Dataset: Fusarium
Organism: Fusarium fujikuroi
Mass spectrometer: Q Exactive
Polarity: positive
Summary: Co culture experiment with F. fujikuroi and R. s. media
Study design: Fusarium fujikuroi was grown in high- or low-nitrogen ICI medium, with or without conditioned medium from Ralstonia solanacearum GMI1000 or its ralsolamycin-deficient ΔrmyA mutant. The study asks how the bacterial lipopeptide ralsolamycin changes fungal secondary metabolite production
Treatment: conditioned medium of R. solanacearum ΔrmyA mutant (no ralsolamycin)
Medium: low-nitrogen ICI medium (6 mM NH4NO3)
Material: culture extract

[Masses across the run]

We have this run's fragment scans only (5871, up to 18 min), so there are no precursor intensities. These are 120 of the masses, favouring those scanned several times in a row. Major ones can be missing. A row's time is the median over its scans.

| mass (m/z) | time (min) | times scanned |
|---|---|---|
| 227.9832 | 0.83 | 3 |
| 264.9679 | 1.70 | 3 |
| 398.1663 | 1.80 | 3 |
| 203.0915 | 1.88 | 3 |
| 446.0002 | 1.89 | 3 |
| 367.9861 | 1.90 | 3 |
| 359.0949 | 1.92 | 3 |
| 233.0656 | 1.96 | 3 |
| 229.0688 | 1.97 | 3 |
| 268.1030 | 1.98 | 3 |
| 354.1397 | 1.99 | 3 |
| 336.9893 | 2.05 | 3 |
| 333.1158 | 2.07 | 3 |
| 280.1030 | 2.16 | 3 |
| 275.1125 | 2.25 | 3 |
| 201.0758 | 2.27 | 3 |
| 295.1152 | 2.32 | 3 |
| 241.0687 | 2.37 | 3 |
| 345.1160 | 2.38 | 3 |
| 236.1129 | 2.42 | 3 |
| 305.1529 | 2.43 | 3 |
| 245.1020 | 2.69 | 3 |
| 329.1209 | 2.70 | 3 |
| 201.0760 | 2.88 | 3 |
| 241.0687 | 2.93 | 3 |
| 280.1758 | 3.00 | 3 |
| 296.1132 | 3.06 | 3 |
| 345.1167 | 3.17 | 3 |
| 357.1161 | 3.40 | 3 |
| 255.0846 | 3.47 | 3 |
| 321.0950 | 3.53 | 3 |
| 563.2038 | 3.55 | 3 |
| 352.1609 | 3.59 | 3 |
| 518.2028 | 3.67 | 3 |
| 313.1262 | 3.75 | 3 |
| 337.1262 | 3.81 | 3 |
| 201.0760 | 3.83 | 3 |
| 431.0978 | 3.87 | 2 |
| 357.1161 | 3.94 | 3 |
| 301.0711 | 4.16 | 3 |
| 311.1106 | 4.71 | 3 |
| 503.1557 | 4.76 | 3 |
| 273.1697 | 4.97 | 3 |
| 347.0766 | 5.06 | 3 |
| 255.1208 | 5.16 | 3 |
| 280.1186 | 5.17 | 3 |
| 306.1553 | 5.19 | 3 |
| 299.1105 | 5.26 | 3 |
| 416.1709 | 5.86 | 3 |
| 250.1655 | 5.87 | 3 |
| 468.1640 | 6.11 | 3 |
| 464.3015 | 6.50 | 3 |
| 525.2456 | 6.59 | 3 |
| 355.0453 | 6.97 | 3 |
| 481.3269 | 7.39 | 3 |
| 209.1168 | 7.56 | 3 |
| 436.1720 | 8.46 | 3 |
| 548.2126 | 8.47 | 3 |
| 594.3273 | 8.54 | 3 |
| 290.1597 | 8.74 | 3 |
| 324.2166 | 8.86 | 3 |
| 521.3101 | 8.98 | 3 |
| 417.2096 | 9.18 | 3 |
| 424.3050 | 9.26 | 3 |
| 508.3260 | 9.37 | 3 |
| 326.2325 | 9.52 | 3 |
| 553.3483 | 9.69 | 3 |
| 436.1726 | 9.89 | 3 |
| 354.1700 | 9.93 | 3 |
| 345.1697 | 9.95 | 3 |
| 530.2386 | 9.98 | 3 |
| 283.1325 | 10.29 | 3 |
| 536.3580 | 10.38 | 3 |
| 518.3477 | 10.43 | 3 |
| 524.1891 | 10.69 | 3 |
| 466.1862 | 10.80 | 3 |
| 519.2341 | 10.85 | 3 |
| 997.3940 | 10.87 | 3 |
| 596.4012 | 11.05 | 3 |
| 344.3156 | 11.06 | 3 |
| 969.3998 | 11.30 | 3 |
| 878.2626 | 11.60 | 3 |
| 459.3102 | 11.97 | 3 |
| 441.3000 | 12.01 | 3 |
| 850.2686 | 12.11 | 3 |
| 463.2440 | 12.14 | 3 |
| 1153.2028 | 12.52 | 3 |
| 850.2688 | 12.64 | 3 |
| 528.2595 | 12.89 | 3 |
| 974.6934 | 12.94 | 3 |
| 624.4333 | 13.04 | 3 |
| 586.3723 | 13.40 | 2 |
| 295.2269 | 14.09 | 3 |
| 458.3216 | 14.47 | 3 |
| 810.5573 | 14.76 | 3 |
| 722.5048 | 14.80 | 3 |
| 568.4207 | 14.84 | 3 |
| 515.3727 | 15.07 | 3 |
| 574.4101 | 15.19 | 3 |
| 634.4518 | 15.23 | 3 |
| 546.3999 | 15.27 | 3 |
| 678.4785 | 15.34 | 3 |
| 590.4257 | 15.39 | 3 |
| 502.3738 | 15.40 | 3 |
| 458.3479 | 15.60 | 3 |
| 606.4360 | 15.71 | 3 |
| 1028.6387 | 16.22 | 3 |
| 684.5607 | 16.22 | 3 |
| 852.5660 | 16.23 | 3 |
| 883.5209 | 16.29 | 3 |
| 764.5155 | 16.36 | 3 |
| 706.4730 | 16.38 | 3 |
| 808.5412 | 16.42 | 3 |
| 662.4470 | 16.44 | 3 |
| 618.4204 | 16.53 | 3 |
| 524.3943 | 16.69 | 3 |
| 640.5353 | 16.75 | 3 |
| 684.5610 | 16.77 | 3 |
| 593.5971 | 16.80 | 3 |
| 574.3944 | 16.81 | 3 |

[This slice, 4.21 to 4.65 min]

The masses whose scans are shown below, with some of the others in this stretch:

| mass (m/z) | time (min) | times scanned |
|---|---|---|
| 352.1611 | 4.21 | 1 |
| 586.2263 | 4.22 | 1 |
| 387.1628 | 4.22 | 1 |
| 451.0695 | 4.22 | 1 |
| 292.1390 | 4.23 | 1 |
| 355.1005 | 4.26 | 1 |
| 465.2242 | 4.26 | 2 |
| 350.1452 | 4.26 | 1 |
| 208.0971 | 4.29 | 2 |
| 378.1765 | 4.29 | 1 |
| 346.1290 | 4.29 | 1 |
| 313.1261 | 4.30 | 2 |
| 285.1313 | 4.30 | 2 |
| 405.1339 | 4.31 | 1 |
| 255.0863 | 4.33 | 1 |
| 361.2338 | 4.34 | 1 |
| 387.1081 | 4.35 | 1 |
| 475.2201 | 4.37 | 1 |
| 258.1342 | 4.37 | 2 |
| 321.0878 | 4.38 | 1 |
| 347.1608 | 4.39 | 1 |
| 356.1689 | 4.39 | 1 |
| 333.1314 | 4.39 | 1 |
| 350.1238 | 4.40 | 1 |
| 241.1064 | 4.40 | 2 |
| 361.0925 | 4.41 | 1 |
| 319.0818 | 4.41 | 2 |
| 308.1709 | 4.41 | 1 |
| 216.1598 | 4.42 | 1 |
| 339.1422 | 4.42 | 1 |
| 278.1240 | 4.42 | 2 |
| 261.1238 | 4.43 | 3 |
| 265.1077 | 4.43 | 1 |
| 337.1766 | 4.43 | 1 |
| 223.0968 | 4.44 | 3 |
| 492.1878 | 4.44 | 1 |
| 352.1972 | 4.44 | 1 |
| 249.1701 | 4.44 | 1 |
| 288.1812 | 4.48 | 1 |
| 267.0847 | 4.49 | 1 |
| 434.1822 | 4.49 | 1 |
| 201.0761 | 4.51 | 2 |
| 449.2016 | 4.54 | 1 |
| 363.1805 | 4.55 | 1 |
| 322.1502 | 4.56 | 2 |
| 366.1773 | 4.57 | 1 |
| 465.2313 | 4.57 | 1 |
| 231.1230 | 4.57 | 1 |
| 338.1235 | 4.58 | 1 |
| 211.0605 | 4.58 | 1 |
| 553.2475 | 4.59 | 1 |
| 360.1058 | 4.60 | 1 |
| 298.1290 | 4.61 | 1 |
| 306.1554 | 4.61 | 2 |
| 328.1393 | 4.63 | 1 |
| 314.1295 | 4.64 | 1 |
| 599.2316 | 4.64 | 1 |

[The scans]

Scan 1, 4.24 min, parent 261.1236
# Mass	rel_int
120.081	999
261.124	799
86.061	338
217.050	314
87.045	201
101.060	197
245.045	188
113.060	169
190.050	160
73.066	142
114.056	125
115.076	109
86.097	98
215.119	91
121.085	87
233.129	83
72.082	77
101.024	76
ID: Likely formula C14H16N2O3 ([M+H]+, ion C14H17N2O3+). Class: Carboxylic acids and derivatives.
Possible structures for C14H16N2O3 [M+H]+ (probability): 0.20 cyclo(Phe-4-Hyp), O=C1C(Cc2ccccc2)N=C(O)C2CC(O)CN12 | 0.16 cyclo(-L-Phe-D-6-Hyp), O=C1C(Cc2ccccc2)N=C(O)C2(O)CCCN12 | 0.64 something else
Fragment ions: m/z 233.129 C13H17N2O2+ | m/z 215.119 C13H15N2O+ | m/z 190.050 C10H8NO3+ | m/z 120.081 C8H10N+ | m/z 115.076 C6H11O2+ | m/z 114.056 C5H8NO2+ | m/z 113.060 C6H9O2+ | m/z 101.060 C5H9O2+ | m/z 101.024 C4H5O3+ | m/z 87.045 C4H7O2+ | m/z 86.097 C5H12N+ | m/z 86.061 C4H8NO+ | m/z 73.066 C4H9O+ | m/z 72.082 C4H10N+

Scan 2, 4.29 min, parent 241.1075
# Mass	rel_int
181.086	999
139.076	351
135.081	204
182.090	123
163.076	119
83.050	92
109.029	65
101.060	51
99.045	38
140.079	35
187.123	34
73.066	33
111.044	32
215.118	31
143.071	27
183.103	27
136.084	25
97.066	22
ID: Best ion formula, uncertain: C12H17O5+.
Fragment ions: m/z 181.086 C10H13O3+ | m/z 163.076 C10H11O2+ | m/z 139.076 C8H11O2+ | m/z 135.081 C9H11O+ | m/z 109.029 C6H5O2+ | m/z 101.060 C5H9O2+ | m/z 83.050 C5H7O+

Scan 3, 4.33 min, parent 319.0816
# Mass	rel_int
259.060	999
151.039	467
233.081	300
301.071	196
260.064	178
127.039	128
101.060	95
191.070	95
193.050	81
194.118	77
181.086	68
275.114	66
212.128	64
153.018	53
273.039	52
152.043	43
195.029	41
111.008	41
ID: Tentatively SEK-4b, Cc1cc(O)cc2c1C(=O)CC(O)(Cc1cc(O)cc(=O)o1)O2 (C16H14O7, [M+H]+).
Possible structures for C16H14O7 [M+H]+ (probability): 0.64 SEK-4b, Cc1cc(O)cc2c1C(=O)CC(O)(Cc1cc(O)cc(=O)o1)O2 | 0.36 something else
Fragment ions: m/z 301.071 C16H13O6+ | m/z 273.039 C14H9O6+ | m/z 259.060 C14H11O5+ | m/z 233.081 C13H13O4+ | m/z 195.029 C9H7O5+ | m/z 193.050 C10H9O4+ | m/z 191.070 C11H11O3+ | m/z 153.018 C7H5O4+ | m/z 151.039 C8H7O3+ | m/z 127.039 C6H7O3+ | m/z 111.008 C5H3O3+ | m/z 101.060 C5H9O2+

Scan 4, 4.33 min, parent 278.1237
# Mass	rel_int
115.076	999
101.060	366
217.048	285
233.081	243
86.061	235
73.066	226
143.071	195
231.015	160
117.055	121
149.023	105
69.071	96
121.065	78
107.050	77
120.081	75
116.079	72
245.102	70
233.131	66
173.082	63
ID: Best ion formula, uncertain: C12H24NO2S2+. The call may need more than this one scan.
Possible structures for C12H23NO2S2 [M+H]+ (probability): 0.11 CCCCN(CCCC)C(=S)SCCC(=O)O (in silico) | 0.89 something else
Fragment ions: m/z 121.065 C8H9O+ | m/z 120.081 C8H10N+ | m/z 115.076 C6H11O2+ | m/z 107.050 C7H7O+ | m/z 101.060 C5H9O2+ | m/z 86.061 C4H8NO+ | m/z 73.066 C4H9O+ | m/z 69.071 C5H9+

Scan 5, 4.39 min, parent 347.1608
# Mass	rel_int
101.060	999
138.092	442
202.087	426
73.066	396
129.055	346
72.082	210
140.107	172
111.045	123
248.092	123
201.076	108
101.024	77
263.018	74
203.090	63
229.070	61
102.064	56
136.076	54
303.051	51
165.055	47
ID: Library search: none. Tentative formulas, best first: C18H23N2O5+, score 0.22. Low-mass fragments fit 140.107 C8H14NO+, 138.092 C8H12NO+, 136.076 C8H10NO+, 129.055 C6H9O3+, 111.045 C6H7O2+, 101.060 C5H9O2+, 101.024 C4H5O3+, 73.066 C4H9O+, 72.082 C4H10N+.

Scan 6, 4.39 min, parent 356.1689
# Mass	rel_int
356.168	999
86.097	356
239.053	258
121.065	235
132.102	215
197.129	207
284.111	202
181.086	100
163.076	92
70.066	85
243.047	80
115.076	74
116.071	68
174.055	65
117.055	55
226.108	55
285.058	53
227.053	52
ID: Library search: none. Formula: undetermined. Low-mass fragments fit 132.102 C6H14NO2+, 121.065 C8H9O+, 117.055 C5H9O3+, 116.071 C5H10NO2+, 115.076 C6H11O2+, 86.097 C5H12N+. Possible markers: 86.097 (leucine or isoleucine immonium).

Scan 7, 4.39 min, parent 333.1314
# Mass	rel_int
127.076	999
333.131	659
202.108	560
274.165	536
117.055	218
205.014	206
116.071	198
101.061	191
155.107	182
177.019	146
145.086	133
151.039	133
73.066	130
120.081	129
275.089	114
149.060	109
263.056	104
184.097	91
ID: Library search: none. Formula: undetermined. Low-mass fragments fit 127.076 C7H11O2+, 120.081 C8H10N+, 117.055 C5H9O3+, 116.071 C5H10NO2+, 101.061 C5H9O2+, 73.066 C4H9O+.

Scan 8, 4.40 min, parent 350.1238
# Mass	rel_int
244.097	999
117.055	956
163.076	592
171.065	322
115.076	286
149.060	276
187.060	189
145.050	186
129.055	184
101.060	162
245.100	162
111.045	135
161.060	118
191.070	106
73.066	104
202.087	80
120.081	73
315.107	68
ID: Best ion formula, uncertain: C17H20NO7+.
Fragment ions: m/z 244.097 C14H14NO3+ | m/z 202.087 C12H12NO2+ | m/z 191.070 C11H11O3+ | m/z 187.060 C8H11O5+ | m/z 171.065 C8H11O4+ | m/z 163.076 C10H11O2+ | m/z 161.060 C10H9O2+ | m/z 149.060 C9H9O2+ | m/z 145.050 C6H9O4+ | m/z 129.055 C6H9O3+ | m/z 120.081 C8H10N+ | m/z 117.055 C5H9O3+ | m/z 115.076 C6H11O2+ | m/z 111.045 C6H7O2+ | m/z 101.060 C5H9O2+ | m/z 73.066 C4H9O+

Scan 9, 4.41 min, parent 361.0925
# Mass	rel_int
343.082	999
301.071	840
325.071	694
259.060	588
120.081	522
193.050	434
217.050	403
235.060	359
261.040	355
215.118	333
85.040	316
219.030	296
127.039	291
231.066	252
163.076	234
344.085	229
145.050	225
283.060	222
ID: Formula only (level 4): C18H16O8, [M+H]+.
Fragment ions: m/z 343.082 C18H15O7+ | m/z 325.071 C18H13O6+ | m/z 301.071 C16H13O6+ | m/z 283.060 C16H11O5+ | m/z 261.040 C13H9O6+ | m/z 259.060 C14H11O5+ | m/z 235.060 C12H11O5+ | m/z 231.066 C13H11O4+ | m/z 219.030 C11H7O5+ | m/z 217.050 C12H9O4+ | m/z 193.050 C10H9O4+ | m/z 163.076 C10H11O2+ | m/z 145.050 C6H9O4+ | m/z 127.039 C6H7O3+

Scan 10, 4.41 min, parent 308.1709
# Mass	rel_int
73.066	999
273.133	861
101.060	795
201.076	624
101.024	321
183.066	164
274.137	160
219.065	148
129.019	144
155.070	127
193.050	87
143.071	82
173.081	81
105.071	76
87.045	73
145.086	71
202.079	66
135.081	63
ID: Best ion formula, uncertain: C13H26NO7+.
Fragment ions: m/z 273.133 C13H21O6+ | m/z 173.081 C8H13O4+ | m/z 155.070 C8H11O3+ | m/z 145.086 C7H13O3+ | m/z 143.071 C7H11O3+ | m/z 135.081 C9H11O+ | m/z 129.019 C5H5O4+ | m/z 105.071 C8H9+ | m/z 101.060 C5H9O2+ | m/z 101.024 C4H5O3+ | m/z 87.045 C4H7O2+ | m/z 73.066 C4H9O+

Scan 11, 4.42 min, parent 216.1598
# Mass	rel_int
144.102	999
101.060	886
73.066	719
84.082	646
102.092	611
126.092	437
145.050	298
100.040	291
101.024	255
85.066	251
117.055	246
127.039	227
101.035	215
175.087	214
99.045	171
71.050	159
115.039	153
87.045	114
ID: Likely formula C11H21NO3 ([M+H]+, ion C11H22NO3+).
Fragment ions: m/z 144.102 C7H14NO2+ | m/z 126.092 C7H12NO+ | m/z 117.055 C5H9O3+ | m/z 115.039 C5H7O3+ | m/z 102.092 C5H12NO+ | m/z 101.060 C5H9O2+ | m/z 101.024 C4H5O3+ | m/z 100.040 C4H6NO2+ | m/z 99.045 C5H7O2+ | m/z 87.045 C4H7O2+ | m/z 85.066 C5H9O+ | m/z 84.082 C5H10N+ | m/z 73.066 C4H9O+ | m/z 71.050 C4H7O+

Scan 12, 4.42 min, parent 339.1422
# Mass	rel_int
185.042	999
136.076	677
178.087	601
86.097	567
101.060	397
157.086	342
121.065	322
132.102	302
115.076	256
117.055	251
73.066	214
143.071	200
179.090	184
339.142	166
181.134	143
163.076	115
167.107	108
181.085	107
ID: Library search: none. Formula: undetermined. Low-mass fragments fit 143.071 C7H11O3+, 136.076 C8H10NO+, 132.102 C6H14NO2+, 121.065 C8H9O+, 117.055 C5H9O3+, 115.076 C6H11O2+, 101.060 C5H9O2+, 86.097 C5H12N+, 73.066 C4H9O+. Possible markers: 136.076 (tyrosine immonium), 86.097 (leucine or isoleucine immonium).

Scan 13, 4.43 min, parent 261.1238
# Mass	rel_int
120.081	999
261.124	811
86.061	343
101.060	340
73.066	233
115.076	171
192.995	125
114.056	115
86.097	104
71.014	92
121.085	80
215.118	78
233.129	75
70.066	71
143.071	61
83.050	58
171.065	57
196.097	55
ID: Likely formula C14H16N2O3 ([M+H]+, ion C14H17N2O3+).
Possible structures for C14H16N2O3 [M+H]+ (probability): 0.13 cyclo(Phe-4-Hyp), O=C1C(Cc2ccccc2)N=C(O)C2CC(O)CN12 | 0.13 cyclo(-L-Phe-D-6-Hyp), O=C1C(Cc2ccccc2)N=C(O)C2(O)CCCN12 | 0.74 something else
Fragment ions: m/z 261.124 precursor | m/z 233.129 C13H17N2O2+ | m/z 215.118 C13H15N2O+ | m/z 196.097 C10H14NO3+ | m/z 143.071 C7H11O3+ | m/z 120.081 C8H10N+ | m/z 115.076 C6H11O2+ | m/z 114.056 C5H8NO2+ | m/z 101.060 C5H9O2+ | m/z 86.097 C5H12N+ | m/z 86.061 C4H8NO+ | m/z 83.050 C5H7O+ | m/z 73.066 C4H9O+ | m/z 71.014 C3H3O2+ | m/z 70.066 C4H8N+

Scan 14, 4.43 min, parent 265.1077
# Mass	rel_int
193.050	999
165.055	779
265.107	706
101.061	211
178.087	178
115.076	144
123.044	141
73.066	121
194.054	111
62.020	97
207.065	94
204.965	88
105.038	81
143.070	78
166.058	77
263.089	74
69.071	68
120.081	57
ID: Best ion formula, uncertain: C14H17O5+.
Fragment ions: m/z 265.107 precursor | m/z 207.065 C11H11O4+ | m/z 193.050 C10H9O4+ | m/z 165.055 C9H9O3+ | m/z 143.070 C7H11O3+ | m/z 123.044 C7H7O2+ | m/z 115.076 C6H11O2+ | m/z 101.061 C5H9O2+ | m/z 73.066 C4H9O+ | m/z 69.071 C5H9+

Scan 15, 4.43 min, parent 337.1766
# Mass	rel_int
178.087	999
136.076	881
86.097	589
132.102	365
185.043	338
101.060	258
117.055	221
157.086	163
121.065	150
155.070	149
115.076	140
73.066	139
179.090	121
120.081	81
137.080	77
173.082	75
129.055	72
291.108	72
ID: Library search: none. Tentative formulas, best first: C17H25N2O5+, score 0.09. Low-mass fragments fit 136.076 C8H10NO+, 132.102 C6H14NO2+, 129.055 C6H9O3+, 121.065 C8H9O+, 120.081 C8H10N+, 117.055 C5H9O3+, 115.076 C6H11O2+, 101.060 C5H9O2+, 86.097 C5H12N+, 73.066 C4H9O+. Possible markers: 136.076 (tyrosine immonium), 86.097 (leucine or isoleucine immonium).

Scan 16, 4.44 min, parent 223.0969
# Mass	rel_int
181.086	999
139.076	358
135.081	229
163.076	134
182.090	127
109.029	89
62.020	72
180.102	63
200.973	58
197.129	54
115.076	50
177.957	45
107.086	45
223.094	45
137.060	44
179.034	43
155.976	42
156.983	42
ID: Likely formula C12H14O4 ([M+H]+, ion C12H15O4+).
Fragment ions: m/z 181.086 C10H13O3+ | m/z 179.034 C9H7O4+ | m/z 163.076 C10H11O2+ | m/z 139.076 C8H11O2+ | m/z 137.060 C8H9O2+ | m/z 135.081 C9H11O+ | m/z 115.076 C6H11O2+ | m/z 109.029 C6H5O2+ | m/z 107.086 C8H11+

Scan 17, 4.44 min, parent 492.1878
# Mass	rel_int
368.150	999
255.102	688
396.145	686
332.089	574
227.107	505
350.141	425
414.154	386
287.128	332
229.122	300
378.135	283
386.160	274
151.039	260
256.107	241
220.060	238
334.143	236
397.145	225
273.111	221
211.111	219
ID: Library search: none. Formula: undetermined.

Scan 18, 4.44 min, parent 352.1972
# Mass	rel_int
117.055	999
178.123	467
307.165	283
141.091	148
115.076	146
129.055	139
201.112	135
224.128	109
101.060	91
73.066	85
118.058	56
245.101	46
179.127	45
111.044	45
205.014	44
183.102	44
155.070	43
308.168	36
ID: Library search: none. Tentative formulas, best first: C15H30NO8+, score 0.47. Low-mass fragments fit 129.055 C6H9O3+, 117.055 C5H9O3+, 115.076 C6H11O2+, 101.060 C5H9O2+, 73.066 C4H9O+.

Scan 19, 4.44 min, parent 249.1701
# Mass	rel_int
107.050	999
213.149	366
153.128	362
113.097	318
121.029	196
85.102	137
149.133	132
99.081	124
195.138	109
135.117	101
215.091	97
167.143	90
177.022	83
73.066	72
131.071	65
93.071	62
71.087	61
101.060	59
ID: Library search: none. Tentative formulas, best first: C12H25O5+, score 0.76. The first would be C12H24O5 as [M+H]+. If C12H25O5+: assigned product ions: 213.149 C12H21O3+, 195.138 C12H19O2+, 167.143 C11H19O+, 153.128 C10H17O+, 149.133 C11H17+, 135.117 C10H15+, 131.071 C6H11O3+, 113.097 C7H13O+, 107.050 C7H7O+, 101.060 C5H9O2+, 99.081 C6H11O+, 93.071 C7H9+, 85.102 C6H13+, 73.066 C4H9O+, 71.087 C5H11+. Precursor loses 2 H2O to 213.149, 3 H2O to 195.138.

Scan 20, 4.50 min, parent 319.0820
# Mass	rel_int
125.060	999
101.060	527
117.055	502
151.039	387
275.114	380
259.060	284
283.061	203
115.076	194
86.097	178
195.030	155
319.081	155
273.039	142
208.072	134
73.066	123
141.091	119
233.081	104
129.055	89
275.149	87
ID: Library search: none. Formula: undetermined. Low-mass fragments fit 129.055 C6H9O3+, 125.060 C7H9O2+, 117.055 C5H9O3+, 115.076 C6H11O2+, 101.060 C5H9O2+, 86.097 C5H12N+, 73.066 C4H9O+. Possible markers: 86.097 (leucine or isoleucine immonium).

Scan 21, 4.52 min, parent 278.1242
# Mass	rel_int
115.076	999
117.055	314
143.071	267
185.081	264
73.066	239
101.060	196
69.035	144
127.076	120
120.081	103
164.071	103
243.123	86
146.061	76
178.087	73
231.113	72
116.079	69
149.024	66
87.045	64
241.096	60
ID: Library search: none. Tentative formulas, best first: C11H20NO7+, score 0.17. Low-mass fragments fit 143.071 C7H11O3+, 127.076 C7H11O2+, 117.055 C5H9O3+, 115.076 C6H11O2+, 101.060 C5H9O2+, 87.045 C4H7O2+, 73.066 C4H9O+.

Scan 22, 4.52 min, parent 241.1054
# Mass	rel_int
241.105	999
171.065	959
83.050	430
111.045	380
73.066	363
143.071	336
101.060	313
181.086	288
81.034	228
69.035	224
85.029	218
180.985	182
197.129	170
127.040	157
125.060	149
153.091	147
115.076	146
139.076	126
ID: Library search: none. Formula: undetermined. Low-mass fragments fit 143.071 C7H11O3+, 115.076 C6H11O2+, 101.060 C5H9O2+, 85.029 C4H5O2+, 83.050 C5H7O+, 73.066 C4H9O+.

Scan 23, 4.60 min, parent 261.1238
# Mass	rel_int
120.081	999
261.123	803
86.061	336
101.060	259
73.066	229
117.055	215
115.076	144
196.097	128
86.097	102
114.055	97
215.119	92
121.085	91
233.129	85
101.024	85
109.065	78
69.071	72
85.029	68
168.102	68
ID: Likely formula C14H16N2O3 ([M+H]+, ion C14H17N2O3+).
Possible structures for C14H16N2O3 [M+H]+ (probability): 0.13 cyclo(Phe-4-Hyp), O=C1C(Cc2ccccc2)N=C(O)C2CC(O)CN12 | 0.13 cyclo(-L-Phe-D-6-Hyp), O=C1C(Cc2ccccc2)N=C(O)C2(O)CCCN12 | 0.74 something else
Fragment ions: m/z 261.123 precursor | m/z 233.129 C13H17N2O2+ | m/z 215.119 C13H15N2O+ | m/z 196.097 C10H14NO3+ | m/z 168.102 C9H14NO2+ | m/z 120.081 C8H10N+ | m/z 117.055 C5H9O3+ | m/z 115.076 C6H11O2+ | m/z 114.055 C5H8NO2+ | m/z 109.065 C7H9O+ | m/z 101.060 C5H9O2+ | m/z 101.024 C4H5O3+ | m/z 86.097 C5H12N+ | m/z 86.061 C4H8NO+ | m/z 85.029 C4H5O2+ | m/z 73.066 C4H9O+ | m/z 69.071 C5H9+

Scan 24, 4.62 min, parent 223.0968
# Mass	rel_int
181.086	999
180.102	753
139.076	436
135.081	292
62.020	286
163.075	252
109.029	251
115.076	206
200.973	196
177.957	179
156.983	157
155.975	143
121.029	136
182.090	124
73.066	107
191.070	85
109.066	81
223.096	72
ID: Likely formula C12H14O4 ([M+H]+, ion C12H15O4+).
Fragment ions: m/z 223.096 precursor | m/z 191.070 C11H11O3+ | m/z 181.086 C10H13O3+ | m/z 163.075 C10H11O2+ | m/z 139.076 C8H11O2+ | m/z 135.081 C9H11O+ | m/z 121.029 C7H5O2+ | m/z 115.076 C6H11O2+ | m/z 109.066 C7H9O+ | m/z 109.029 C6H5O2+ | m/z 73.066 C4H9O+

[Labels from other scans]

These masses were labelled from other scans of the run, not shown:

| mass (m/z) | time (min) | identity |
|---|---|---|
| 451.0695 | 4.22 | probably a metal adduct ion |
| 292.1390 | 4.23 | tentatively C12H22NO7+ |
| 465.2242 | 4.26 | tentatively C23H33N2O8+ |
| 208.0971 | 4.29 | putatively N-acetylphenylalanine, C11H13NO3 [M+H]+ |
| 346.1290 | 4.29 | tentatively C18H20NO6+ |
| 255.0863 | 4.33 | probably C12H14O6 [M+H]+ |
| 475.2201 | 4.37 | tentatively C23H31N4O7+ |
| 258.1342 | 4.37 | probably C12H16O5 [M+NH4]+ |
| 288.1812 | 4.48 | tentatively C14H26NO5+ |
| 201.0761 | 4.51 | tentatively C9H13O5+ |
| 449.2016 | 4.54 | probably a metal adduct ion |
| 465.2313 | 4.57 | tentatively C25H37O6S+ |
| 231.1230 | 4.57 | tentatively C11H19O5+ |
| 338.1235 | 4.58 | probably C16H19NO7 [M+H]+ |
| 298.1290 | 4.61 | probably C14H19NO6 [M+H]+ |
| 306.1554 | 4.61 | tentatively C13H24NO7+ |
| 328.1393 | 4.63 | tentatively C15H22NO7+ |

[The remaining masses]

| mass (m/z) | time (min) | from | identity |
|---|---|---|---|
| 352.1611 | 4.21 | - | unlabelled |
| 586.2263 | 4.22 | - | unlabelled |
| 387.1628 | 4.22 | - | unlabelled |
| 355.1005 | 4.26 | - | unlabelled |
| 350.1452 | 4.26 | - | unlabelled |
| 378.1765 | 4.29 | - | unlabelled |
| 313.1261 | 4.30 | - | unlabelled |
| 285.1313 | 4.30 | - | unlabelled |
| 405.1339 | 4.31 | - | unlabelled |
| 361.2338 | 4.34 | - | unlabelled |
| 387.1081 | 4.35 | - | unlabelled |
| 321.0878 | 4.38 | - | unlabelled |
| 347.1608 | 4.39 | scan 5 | unlabelled |
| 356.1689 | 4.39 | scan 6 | unlabelled |
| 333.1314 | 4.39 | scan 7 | unlabelled |
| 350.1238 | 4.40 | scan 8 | tentatively C17H20NO7+ |
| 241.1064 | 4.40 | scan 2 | tentatively C12H17O5+ |
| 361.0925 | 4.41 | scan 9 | probably C18H16O8 [M+H]+ |
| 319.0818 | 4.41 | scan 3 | tentatively SEK-4b, C16H14O7 [M+H]+ |
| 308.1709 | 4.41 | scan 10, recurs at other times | tentatively C13H26NO7+ (perhaps background, or a peak's tail) |
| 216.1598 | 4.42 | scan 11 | probably C11H21NO3 [M+H]+ |
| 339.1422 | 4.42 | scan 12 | unlabelled |
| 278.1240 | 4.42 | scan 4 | tentatively C12H24NO2S2+ |
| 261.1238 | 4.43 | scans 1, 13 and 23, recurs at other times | probably C14H16N2O3 [M+H]+ (perhaps background, or a peak's tail) |
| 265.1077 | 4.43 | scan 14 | tentatively C14H17O5+ |
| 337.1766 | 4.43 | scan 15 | unlabelled |
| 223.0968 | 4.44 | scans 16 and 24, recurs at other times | probably C12H14O4 [M+H]+ (perhaps background, or a peak's tail) |
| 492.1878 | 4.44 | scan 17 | unlabelled |
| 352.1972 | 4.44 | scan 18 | unlabelled |
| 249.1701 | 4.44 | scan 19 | unlabelled |
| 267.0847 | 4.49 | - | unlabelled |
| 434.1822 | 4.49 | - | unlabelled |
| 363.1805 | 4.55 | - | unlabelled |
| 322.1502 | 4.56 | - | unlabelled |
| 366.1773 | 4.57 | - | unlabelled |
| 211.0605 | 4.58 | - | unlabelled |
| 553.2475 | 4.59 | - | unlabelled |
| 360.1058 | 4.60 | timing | probably [M+Na]+ of the molecule that gives 338.1235 (C16H19NO7) |
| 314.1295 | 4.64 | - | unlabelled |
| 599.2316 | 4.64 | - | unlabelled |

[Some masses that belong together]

- At 4.58 min, 2 masses probably come from one molecule, C16H19NO7: 338.1235 [M+H]+ and 360.1058 [M+Na]+.